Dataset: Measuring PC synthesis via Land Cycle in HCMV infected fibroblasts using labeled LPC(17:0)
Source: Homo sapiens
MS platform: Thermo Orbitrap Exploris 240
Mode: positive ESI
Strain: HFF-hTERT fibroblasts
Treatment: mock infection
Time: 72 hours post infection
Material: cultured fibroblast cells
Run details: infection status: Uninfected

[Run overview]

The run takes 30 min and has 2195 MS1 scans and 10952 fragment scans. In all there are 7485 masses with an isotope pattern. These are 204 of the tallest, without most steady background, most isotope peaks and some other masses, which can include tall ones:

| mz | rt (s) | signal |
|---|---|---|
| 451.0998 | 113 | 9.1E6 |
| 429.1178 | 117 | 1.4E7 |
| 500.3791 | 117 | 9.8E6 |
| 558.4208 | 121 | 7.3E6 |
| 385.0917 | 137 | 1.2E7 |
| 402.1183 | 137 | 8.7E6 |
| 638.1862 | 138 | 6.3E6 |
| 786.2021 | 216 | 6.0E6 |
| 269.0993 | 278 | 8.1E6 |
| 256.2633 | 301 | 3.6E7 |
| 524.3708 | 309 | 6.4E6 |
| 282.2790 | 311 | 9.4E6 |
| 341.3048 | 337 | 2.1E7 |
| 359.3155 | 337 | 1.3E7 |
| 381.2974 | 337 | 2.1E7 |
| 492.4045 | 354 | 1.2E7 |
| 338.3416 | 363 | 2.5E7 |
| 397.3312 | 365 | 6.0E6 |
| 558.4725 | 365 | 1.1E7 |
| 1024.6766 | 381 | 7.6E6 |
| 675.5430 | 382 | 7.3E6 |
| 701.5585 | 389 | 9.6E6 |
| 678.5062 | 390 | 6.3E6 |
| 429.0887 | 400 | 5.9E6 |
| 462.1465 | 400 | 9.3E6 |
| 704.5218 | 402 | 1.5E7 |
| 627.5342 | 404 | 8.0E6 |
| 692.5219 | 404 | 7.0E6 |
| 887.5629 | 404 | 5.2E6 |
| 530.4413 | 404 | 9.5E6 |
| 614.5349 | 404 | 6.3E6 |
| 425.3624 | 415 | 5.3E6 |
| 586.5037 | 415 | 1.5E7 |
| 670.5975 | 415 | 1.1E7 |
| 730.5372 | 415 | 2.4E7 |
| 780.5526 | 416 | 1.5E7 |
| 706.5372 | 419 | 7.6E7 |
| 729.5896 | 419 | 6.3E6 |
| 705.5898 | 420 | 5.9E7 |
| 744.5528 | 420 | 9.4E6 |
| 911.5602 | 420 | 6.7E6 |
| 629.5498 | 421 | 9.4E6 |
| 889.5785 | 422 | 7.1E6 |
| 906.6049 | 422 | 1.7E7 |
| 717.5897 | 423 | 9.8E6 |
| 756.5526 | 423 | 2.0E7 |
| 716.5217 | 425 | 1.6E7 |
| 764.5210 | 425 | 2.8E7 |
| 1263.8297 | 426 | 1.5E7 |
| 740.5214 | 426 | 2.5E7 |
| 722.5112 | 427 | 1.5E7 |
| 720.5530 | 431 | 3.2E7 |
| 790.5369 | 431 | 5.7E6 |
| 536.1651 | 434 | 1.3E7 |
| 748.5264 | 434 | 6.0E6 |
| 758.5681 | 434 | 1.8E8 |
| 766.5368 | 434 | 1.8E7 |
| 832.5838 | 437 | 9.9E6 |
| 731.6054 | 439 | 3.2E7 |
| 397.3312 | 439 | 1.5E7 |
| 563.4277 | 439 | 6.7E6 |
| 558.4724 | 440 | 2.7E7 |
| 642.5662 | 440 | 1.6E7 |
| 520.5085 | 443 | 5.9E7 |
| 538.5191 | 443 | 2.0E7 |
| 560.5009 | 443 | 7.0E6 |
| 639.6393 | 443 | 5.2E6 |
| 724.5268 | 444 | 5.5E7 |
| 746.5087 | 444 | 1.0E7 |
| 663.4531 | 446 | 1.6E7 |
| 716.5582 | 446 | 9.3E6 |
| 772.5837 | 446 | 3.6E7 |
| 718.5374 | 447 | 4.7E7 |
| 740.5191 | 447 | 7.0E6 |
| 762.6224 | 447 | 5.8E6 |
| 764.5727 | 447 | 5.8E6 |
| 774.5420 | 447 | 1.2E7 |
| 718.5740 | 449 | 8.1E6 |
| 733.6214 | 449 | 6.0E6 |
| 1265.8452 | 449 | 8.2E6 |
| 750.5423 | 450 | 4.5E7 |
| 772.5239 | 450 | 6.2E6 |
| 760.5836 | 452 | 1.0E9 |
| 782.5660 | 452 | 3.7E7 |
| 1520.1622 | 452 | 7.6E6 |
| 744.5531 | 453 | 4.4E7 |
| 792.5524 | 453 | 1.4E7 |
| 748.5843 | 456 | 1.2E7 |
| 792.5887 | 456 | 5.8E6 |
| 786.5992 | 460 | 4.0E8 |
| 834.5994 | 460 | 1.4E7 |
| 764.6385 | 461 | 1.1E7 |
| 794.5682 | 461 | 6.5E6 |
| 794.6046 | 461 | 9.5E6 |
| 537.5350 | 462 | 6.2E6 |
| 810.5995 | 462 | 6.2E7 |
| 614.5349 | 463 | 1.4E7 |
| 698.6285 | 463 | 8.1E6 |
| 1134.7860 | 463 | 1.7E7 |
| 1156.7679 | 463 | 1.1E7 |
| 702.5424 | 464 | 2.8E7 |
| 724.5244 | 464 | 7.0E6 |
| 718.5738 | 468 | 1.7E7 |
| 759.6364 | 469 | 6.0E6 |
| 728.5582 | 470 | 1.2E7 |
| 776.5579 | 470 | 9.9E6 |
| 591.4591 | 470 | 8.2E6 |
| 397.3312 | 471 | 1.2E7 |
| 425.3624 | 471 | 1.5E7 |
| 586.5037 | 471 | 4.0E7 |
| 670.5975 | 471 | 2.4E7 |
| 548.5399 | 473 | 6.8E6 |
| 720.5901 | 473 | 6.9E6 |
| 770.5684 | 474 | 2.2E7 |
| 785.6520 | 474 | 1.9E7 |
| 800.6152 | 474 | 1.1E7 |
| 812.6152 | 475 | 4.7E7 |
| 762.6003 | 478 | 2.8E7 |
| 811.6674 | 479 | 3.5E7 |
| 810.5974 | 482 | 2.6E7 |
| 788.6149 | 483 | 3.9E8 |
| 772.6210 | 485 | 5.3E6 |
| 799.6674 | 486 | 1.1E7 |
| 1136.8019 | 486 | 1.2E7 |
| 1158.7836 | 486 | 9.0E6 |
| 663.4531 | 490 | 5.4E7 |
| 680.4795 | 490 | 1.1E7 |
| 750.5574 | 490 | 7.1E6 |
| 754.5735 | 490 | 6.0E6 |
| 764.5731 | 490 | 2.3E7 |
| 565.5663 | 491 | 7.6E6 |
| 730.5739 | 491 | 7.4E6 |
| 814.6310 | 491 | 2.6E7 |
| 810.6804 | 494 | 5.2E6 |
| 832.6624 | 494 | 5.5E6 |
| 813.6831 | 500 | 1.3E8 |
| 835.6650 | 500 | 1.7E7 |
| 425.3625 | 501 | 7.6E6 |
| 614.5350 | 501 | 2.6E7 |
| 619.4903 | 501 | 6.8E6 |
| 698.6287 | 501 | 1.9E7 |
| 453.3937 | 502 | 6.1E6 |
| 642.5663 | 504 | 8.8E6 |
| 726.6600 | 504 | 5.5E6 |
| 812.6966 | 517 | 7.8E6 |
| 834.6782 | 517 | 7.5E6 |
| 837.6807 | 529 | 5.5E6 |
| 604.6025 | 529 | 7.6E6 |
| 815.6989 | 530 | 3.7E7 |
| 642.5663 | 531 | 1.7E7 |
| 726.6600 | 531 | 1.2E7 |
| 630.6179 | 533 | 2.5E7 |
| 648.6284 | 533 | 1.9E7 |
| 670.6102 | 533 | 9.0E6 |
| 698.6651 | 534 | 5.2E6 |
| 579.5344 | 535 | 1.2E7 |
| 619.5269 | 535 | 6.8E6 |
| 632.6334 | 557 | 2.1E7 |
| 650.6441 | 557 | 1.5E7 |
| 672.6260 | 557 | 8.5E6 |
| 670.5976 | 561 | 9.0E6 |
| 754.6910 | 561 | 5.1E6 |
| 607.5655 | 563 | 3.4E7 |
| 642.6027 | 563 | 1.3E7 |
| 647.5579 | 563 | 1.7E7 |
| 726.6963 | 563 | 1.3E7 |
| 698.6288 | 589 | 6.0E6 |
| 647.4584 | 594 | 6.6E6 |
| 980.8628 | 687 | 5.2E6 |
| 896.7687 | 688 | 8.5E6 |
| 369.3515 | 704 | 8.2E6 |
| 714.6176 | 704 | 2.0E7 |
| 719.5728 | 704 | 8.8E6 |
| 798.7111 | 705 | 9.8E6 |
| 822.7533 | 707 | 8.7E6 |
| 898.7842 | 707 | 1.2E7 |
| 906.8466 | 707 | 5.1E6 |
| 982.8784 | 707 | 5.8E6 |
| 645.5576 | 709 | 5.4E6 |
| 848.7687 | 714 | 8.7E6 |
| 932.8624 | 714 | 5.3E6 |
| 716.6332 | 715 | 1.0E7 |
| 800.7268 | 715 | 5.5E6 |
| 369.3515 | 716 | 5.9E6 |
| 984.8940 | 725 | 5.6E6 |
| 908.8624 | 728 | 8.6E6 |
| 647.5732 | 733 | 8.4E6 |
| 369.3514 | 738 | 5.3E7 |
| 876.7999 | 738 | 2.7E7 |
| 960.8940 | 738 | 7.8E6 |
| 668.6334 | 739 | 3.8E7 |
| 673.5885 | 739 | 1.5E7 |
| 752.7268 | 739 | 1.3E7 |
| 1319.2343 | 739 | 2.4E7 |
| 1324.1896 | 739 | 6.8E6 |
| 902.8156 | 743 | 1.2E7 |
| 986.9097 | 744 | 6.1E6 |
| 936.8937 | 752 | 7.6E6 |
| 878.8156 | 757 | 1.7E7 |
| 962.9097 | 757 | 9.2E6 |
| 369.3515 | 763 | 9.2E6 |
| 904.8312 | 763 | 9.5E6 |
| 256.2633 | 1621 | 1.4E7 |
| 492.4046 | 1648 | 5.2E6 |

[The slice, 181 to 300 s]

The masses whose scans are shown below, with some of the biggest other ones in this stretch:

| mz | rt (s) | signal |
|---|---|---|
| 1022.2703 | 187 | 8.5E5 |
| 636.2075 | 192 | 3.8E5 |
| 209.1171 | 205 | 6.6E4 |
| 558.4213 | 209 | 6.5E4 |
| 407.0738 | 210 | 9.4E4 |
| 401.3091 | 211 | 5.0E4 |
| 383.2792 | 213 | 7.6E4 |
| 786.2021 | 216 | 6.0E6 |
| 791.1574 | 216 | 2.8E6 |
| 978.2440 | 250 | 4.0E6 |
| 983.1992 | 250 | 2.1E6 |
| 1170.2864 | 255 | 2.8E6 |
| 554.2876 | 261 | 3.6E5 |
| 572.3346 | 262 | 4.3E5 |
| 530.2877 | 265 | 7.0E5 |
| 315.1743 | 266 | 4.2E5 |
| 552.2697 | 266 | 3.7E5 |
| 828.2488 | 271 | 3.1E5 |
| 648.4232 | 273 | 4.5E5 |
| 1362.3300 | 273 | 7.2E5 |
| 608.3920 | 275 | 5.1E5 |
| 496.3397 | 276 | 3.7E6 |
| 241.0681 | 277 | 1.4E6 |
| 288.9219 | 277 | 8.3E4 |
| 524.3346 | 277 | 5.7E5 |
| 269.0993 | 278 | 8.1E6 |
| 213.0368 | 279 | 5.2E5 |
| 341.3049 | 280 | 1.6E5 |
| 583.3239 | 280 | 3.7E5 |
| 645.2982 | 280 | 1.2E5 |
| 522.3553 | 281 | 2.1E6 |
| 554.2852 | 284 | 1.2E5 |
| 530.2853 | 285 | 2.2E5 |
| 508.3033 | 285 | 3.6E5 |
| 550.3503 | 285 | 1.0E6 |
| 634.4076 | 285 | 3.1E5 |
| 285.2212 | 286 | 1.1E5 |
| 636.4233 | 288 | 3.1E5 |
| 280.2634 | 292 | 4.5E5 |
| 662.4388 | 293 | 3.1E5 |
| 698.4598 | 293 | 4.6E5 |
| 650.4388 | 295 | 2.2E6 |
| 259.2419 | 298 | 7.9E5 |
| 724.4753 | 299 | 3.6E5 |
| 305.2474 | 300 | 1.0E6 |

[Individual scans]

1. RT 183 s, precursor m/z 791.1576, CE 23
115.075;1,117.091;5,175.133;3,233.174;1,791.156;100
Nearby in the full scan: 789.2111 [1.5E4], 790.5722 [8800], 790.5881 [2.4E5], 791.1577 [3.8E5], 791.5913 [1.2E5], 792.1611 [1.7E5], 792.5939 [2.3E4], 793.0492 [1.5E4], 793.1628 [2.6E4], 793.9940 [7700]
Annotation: [M+Na]+ of C40H32O16; best candidate, uncertain: O=C1OCCOC(=O)c2ccc(cc2)C(=O)OCCOC(=O)c2ccc(cc2)C(=O)OCCOC(=O)c2ccc(cc2)C(=O)OCCOC(=O)c2ccc1cc2. Another ion of the same compound would help confirm this. Confidence 0.67.
Peak assignments: 115.075 C6H11O2+; 117.091 C6H13O2+; 791.156 C40H32NaO16+ precursor

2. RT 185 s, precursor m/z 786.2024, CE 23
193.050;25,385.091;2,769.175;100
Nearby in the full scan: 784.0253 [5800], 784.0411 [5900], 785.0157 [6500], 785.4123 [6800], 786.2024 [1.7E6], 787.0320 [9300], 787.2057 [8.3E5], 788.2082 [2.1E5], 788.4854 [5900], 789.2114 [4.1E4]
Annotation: Elutes with scan 1, and together they fit one molecule, C40H32O16, as [M+Na]+ there and [M+NH4]+ here. Likely O=C1OCCOC(=O)c2ccc(cc2)C(=O)OCCOC(=O)c2ccc(cc2)C(=O)OCCOC(=O)c2ccc(cc2)C(=O)OCCOC(=O)c2ccc1cc2 (C40H32O16, [M+NH4]+). Confidence 0.72.
Peak assignments: 193.050 C10H9O4+; 769.175 C40H33O16+ loss of NH3
Candidates for C40H32O16 [M+NH4]+, with the chance of each: O=C1OCCOC(=O)c2ccc(cc2)C(=O)OCCOC(=O)c2ccc(cc2)C(=O)OCCOC(=O)c2ccc(cc2)C(=O)OCCOC(=O)c2ccc1cc2 (72%); other (28%)

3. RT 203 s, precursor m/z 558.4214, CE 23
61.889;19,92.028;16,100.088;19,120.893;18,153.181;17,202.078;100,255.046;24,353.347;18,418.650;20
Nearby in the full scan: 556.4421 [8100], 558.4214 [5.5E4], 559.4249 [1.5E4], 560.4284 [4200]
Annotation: Best ion formula, uncertain: C27H60NO10+. This scan alone may not settle the call.

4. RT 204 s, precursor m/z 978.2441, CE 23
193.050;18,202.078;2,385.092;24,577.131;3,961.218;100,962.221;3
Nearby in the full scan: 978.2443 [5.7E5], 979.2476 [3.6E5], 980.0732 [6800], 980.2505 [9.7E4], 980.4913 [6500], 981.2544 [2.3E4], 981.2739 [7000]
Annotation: Likely O=C1OCCOC(=O)c2ccc(cc2)C(=O)OCCOC(=O)c2ccc(cc2)C(=O)OCCOC(=O)c2ccc(cc2)C(=O)OCCOC(=O)c2ccc(cc2)C(=O)OCCOC(=O)c2ccc1cc2 (C50H40O20, [M+NH4]+). Confidence 0.80.
Peak assignments: 193.050 C10H9O4+; 385.092 C20H17O8+; 961.218 C50H41O20+ loss of NH3
Candidates for C50H40O20 [M+NH4]+, with the chance of each: O=C1OCCOC(=O)c2ccc(cc2)C(=O)OCCOC(=O)c2ccc(cc2)C(=O)OCCOC(=O)c2ccc(cc2)C(=O)OCCOC(=O)c2ccc(cc2)C(=O)OCCOC(=O)c2ccc1cc2 (80%); other (20%)

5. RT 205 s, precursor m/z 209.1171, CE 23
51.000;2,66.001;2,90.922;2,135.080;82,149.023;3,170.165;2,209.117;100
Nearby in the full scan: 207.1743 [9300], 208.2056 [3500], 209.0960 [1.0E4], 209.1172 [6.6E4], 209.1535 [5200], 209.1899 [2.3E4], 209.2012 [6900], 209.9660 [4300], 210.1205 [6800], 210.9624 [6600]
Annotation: Composition C12H17O3+; not identified further. Confidence 0.96.
Peak assignments: 135.080 C9H11O+ loss of C3H6O2; 209.117 C12H17O3+ precursor

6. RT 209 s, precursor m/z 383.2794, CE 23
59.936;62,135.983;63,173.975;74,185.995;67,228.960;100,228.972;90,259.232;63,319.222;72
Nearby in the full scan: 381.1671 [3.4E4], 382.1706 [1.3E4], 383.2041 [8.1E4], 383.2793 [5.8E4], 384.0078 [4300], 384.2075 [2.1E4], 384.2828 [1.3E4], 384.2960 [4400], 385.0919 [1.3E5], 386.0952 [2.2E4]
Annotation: Best ion formula, uncertain: C22H39O5+. This scan alone may not settle the call. The spectrum may be mixed.

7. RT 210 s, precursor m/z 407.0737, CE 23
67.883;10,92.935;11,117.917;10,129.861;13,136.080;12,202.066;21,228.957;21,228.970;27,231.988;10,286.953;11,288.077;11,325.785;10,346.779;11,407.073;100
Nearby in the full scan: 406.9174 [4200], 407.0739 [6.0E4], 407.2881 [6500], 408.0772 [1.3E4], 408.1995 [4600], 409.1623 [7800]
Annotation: Likely inorganic or metal-containing ion. Confidence 0.65.

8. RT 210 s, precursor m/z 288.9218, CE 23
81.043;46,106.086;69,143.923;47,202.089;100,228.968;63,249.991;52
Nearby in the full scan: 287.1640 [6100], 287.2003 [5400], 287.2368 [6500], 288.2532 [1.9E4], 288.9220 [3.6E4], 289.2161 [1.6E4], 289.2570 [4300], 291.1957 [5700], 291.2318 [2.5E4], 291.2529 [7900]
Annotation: Likely inorganic or metal-containing ion. This scan alone may not settle the call. Confidence 0.78. The spectrum may be mixed.

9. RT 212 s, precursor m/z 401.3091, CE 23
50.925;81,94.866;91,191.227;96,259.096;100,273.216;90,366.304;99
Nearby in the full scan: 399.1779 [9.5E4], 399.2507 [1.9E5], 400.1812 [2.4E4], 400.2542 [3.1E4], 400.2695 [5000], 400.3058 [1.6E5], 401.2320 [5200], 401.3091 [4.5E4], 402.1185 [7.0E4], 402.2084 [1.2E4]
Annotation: Best ion formula, uncertain: C22H42NO5+. The selected precursor is its M+1 isotope peak.

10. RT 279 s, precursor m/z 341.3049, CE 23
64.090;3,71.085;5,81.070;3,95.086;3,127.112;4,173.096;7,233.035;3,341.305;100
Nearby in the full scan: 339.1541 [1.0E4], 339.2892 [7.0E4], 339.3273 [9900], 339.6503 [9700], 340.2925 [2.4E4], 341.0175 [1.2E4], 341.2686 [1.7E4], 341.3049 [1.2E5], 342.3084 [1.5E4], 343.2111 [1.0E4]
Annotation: Composition C21H41O3+; not identified further. Confidence 0.97.
Peak assignments: 71.085 C5H11+; 81.070 C6H9+; 95.086 C7H11+; 127.112 C8H15O+; 341.305 C21H41O3+ precursor

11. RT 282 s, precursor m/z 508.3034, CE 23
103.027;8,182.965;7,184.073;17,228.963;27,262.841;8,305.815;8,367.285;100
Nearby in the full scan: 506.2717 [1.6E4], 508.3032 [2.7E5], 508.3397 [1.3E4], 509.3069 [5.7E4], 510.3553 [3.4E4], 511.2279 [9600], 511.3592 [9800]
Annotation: Composition C24H47NO8P+; not identified further. Confidence 0.97.
Peak assignments: 184.073 C5H15NO4P+; 367.285 C22H39O4+

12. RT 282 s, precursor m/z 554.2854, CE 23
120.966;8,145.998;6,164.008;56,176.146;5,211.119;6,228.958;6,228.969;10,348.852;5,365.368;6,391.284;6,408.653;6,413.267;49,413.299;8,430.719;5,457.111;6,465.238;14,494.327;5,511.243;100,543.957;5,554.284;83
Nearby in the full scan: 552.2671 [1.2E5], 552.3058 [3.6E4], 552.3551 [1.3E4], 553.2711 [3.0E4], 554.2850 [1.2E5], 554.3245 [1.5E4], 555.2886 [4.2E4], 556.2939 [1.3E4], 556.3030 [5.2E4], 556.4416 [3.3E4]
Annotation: C26H46NNaO8P+; most likely C26H46NO8P as [M+Na]+. No structure assigned. Confidence 0.92.
Peak assignments: 145.998 C2H6NNaO3P+; 164.008 C2H8NNaO4P+; 391.284 C24H39O4+; 465.238 C23H39NaO6P+ loss of C3H7NO2; 511.243 C24H41NaO8P+ loss of C2H5N; 554.284 C26H46NNaO8P+ precursor

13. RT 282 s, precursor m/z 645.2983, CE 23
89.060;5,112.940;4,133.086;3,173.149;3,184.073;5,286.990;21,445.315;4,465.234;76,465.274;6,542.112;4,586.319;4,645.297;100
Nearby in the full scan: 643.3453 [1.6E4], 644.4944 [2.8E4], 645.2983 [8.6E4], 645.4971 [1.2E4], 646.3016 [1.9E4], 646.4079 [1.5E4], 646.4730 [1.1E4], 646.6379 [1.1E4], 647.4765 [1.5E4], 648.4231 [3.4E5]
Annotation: Mass differences fit C6H12O6 to 465.234. Formula: undetermined. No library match.

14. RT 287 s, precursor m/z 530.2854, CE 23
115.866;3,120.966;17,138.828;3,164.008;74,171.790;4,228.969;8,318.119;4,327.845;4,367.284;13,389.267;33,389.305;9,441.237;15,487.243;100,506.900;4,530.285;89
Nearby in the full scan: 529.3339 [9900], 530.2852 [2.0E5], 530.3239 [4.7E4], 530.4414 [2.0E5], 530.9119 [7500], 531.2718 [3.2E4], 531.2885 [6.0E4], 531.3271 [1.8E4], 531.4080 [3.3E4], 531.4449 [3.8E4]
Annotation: C24H46NNaO8P+; most likely C24H46NO8P as [M+Na]+. No structure assigned. Confidence 0.93.
Peak assignments: 164.008 C2H8NNaO4P+; 367.284 C22H39O4+; 389.267 C22H38NaO4+; 441.237 C21H39NaO6P+ loss of C3H7NO2; 487.243 C22H41NaO8P+ loss of C2H5N; 530.285 C24H46NNaO8P+ precursor
Candidates for C24H46NO8P [M+Na]+, with the chance of each: CCCCCCCCC=CCCCCCCCC(=O)OCC(COP(=O)(O)OCCN)OC=O (in silico) (7%); CCCCCCCCC=CCCCCCCCC(=O)OC(COC=O)COP(=O)(O)OCCN (in silico) (5%); other (88%)

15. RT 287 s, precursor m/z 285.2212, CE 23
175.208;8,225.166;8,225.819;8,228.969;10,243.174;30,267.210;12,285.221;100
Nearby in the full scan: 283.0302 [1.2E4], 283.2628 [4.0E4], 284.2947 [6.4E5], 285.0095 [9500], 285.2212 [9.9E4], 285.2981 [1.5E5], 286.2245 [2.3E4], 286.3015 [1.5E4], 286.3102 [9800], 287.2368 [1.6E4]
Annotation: Composition C20H29O+; not identified further. Confidence 0.99.
Peak assignments: 243.174 C17H23O+ loss of C3H6; 267.210 C20H27+ loss of H2O; 285.221 C20H29O+ precursor
Candidates, with the chance of each: CC1=CC(=O)CC2C1(C)CCC(C)C2(C)CCC(C)CC(=O)O as [M+H-2H2O]+ (44%); Dehydroabietal, CC(C)c1ccc2c(c1)CCC1C(C)(C=O)CCCC21C as [M+H]+ (5%); other (51%)

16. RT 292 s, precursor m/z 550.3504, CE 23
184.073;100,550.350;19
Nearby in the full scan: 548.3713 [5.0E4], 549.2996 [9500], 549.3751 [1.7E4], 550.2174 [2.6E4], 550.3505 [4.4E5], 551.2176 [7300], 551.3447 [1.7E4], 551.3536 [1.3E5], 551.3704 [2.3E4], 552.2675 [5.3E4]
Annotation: Composition C27H53NO8P+; not identified further. This scan alone may not settle the call. Confidence 0.93.
Peak assignments: 184.073 C5H15NO4P+; 550.350 C27H53NO8P+ precursor
Candidates, with the chance of each: CCCCCCCCC=CCCCCCCCC(=O)OCC(COP(=O)(O)OCC[N+](C)(C)C)OC=O as [M+H]+ (8%); CCCCCCCCC=CCCCCCCCC(=O)OC(COC=O)COP(=O)(O)OCC[N+](C)(C)C as [M]+ (6%); other (86%)

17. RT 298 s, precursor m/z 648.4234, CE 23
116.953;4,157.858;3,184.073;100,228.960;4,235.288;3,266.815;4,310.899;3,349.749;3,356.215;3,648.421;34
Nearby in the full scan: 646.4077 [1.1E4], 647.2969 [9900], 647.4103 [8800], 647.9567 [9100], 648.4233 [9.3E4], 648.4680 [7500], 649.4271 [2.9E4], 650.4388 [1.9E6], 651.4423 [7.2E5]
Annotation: Best ion formula, uncertain: C33H63NO9P+. Confidence 0.63.
Peak assignments: 184.073 C5H15NO4P+; 648.421 C33H63NO9P+ precursor

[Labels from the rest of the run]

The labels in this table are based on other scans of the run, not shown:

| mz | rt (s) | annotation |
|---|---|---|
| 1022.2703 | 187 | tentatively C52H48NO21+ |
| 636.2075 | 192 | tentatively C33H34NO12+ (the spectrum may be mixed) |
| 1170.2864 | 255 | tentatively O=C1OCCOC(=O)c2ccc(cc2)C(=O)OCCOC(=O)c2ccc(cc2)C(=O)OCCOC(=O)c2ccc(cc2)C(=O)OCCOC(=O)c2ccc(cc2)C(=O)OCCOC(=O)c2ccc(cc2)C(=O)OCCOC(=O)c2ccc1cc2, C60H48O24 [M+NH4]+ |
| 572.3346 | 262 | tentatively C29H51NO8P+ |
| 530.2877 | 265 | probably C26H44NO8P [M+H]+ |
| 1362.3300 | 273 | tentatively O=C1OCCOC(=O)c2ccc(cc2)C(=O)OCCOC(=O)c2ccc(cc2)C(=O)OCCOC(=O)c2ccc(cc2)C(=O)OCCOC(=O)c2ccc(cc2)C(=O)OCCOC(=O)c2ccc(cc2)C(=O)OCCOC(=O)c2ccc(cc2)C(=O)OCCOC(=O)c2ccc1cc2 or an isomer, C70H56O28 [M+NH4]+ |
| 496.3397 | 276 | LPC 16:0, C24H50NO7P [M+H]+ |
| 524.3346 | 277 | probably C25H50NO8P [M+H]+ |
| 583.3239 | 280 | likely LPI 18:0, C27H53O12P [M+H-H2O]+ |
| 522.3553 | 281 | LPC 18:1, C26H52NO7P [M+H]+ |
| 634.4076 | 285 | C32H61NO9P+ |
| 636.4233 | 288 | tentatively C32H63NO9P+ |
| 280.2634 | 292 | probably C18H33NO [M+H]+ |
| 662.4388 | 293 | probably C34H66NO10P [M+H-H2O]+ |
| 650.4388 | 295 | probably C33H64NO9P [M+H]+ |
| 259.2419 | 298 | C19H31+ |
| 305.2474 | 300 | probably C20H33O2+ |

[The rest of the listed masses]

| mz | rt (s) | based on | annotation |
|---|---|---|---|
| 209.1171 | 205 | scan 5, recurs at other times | C12H17O3+ (perhaps background, or a peak's tail) |
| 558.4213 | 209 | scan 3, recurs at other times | tentatively C27H60NO10+ (perhaps background, or a peak's tail) |
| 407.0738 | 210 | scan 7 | probably an inorganic or metal-containing ion |
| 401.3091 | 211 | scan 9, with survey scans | probably an isotope peak of 400.3058 |
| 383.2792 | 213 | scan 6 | tentatively C22H39O5+ (the spectrum may be mixed) |
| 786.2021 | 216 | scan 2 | likely O=C1OCCOC(=O)c2ccc(cc2)C(=O)OCCOC(=O)c2ccc(cc2)C(=O)OCCOC(=O)c2ccc(cc2)C(=O)OCCOC(=O)c2ccc1cc2, C40H32O16 [M+NH4]+, usually a lab contaminant |
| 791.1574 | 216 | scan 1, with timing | probably [M+Na]+ of the molecule that gives 786.2021 (C40H32O16), usually a lab contaminant |
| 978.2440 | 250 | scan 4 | likely O=C1OCCOC(=O)c2ccc(cc2)C(=O)OCCOC(=O)c2ccc(cc2)C(=O)OCCOC(=O)c2ccc(cc2)C(=O)OCCOC(=O)c2ccc(cc2)C(=O)OCCOC(=O)c2ccc1cc2, C50H40O20 [M+NH4]+, usually a lab contaminant |
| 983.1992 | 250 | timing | probably [M+Na]+ of the molecule that gives 978.2440 (C50H40O20), usually a lab contaminant |
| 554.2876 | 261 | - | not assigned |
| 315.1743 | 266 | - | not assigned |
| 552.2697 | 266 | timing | probably [M+Na]+ of the molecule that gives 530.2877 (C26H44NO8P) |
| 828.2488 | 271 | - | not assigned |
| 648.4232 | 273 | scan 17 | tentatively C33H63NO9P+ |
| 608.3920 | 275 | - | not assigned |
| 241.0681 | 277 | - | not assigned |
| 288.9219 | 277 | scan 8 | probably an inorganic or metal-containing ion |
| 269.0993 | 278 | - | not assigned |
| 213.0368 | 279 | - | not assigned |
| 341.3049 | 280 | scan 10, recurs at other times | C21H41O3+ (perhaps background, or a peak's tail) |
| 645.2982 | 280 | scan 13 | not assigned |
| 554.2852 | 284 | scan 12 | probably C26H46NO8P [M+Na]+ |
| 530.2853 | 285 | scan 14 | probably C24H46NO8P [M+Na]+ |
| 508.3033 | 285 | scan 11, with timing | probably [M+H]+ of the molecule that gives 530.2853 (C24H46NO8P) |
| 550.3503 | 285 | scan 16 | probably C27H53NO8P+ |
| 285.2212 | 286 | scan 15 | C20H29O+ |
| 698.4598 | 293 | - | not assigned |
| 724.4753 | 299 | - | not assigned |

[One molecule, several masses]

- At 216 s, 2 masses probably come from one molecule, likely O=C1OCCOC(=O)c2ccc(cc2)C(=O)OCCOC(=O)c2ccc(cc2)C(=O)OCCOC(=O)c2ccc(cc2)C(=O)OCCOC(=O)c2ccc1cc2 (C40H32O16), usually a lab contaminant: 786.2021 [M+NH4]+ and 791.1574 [M+Na]+.
- At 250 s, 2 masses probably come from one molecule, likely O=C1OCCOC(=O)c2ccc(cc2)C(=O)OCCOC(=O)c2ccc(cc2)C(=O)OCCOC(=O)c2ccc(cc2)C(=O)OCCOC(=O)c2ccc(cc2)C(=O)OCCOC(=O)c2ccc1cc2 (C50H40O20), usually a lab contaminant: 978.2440 [M+NH4]+ and 983.1992 [M+Na]+.
- At 265 s, 2 masses probably come from one molecule, C26H44NO8P: 530.2877 [M+H]+ and 552.2697 [M+Na]+.
- At 285 s, 2 masses probably come from one molecule, C24H46NO8P: 530.2853 [M+Na]+ and 508.3033 [M+H]+.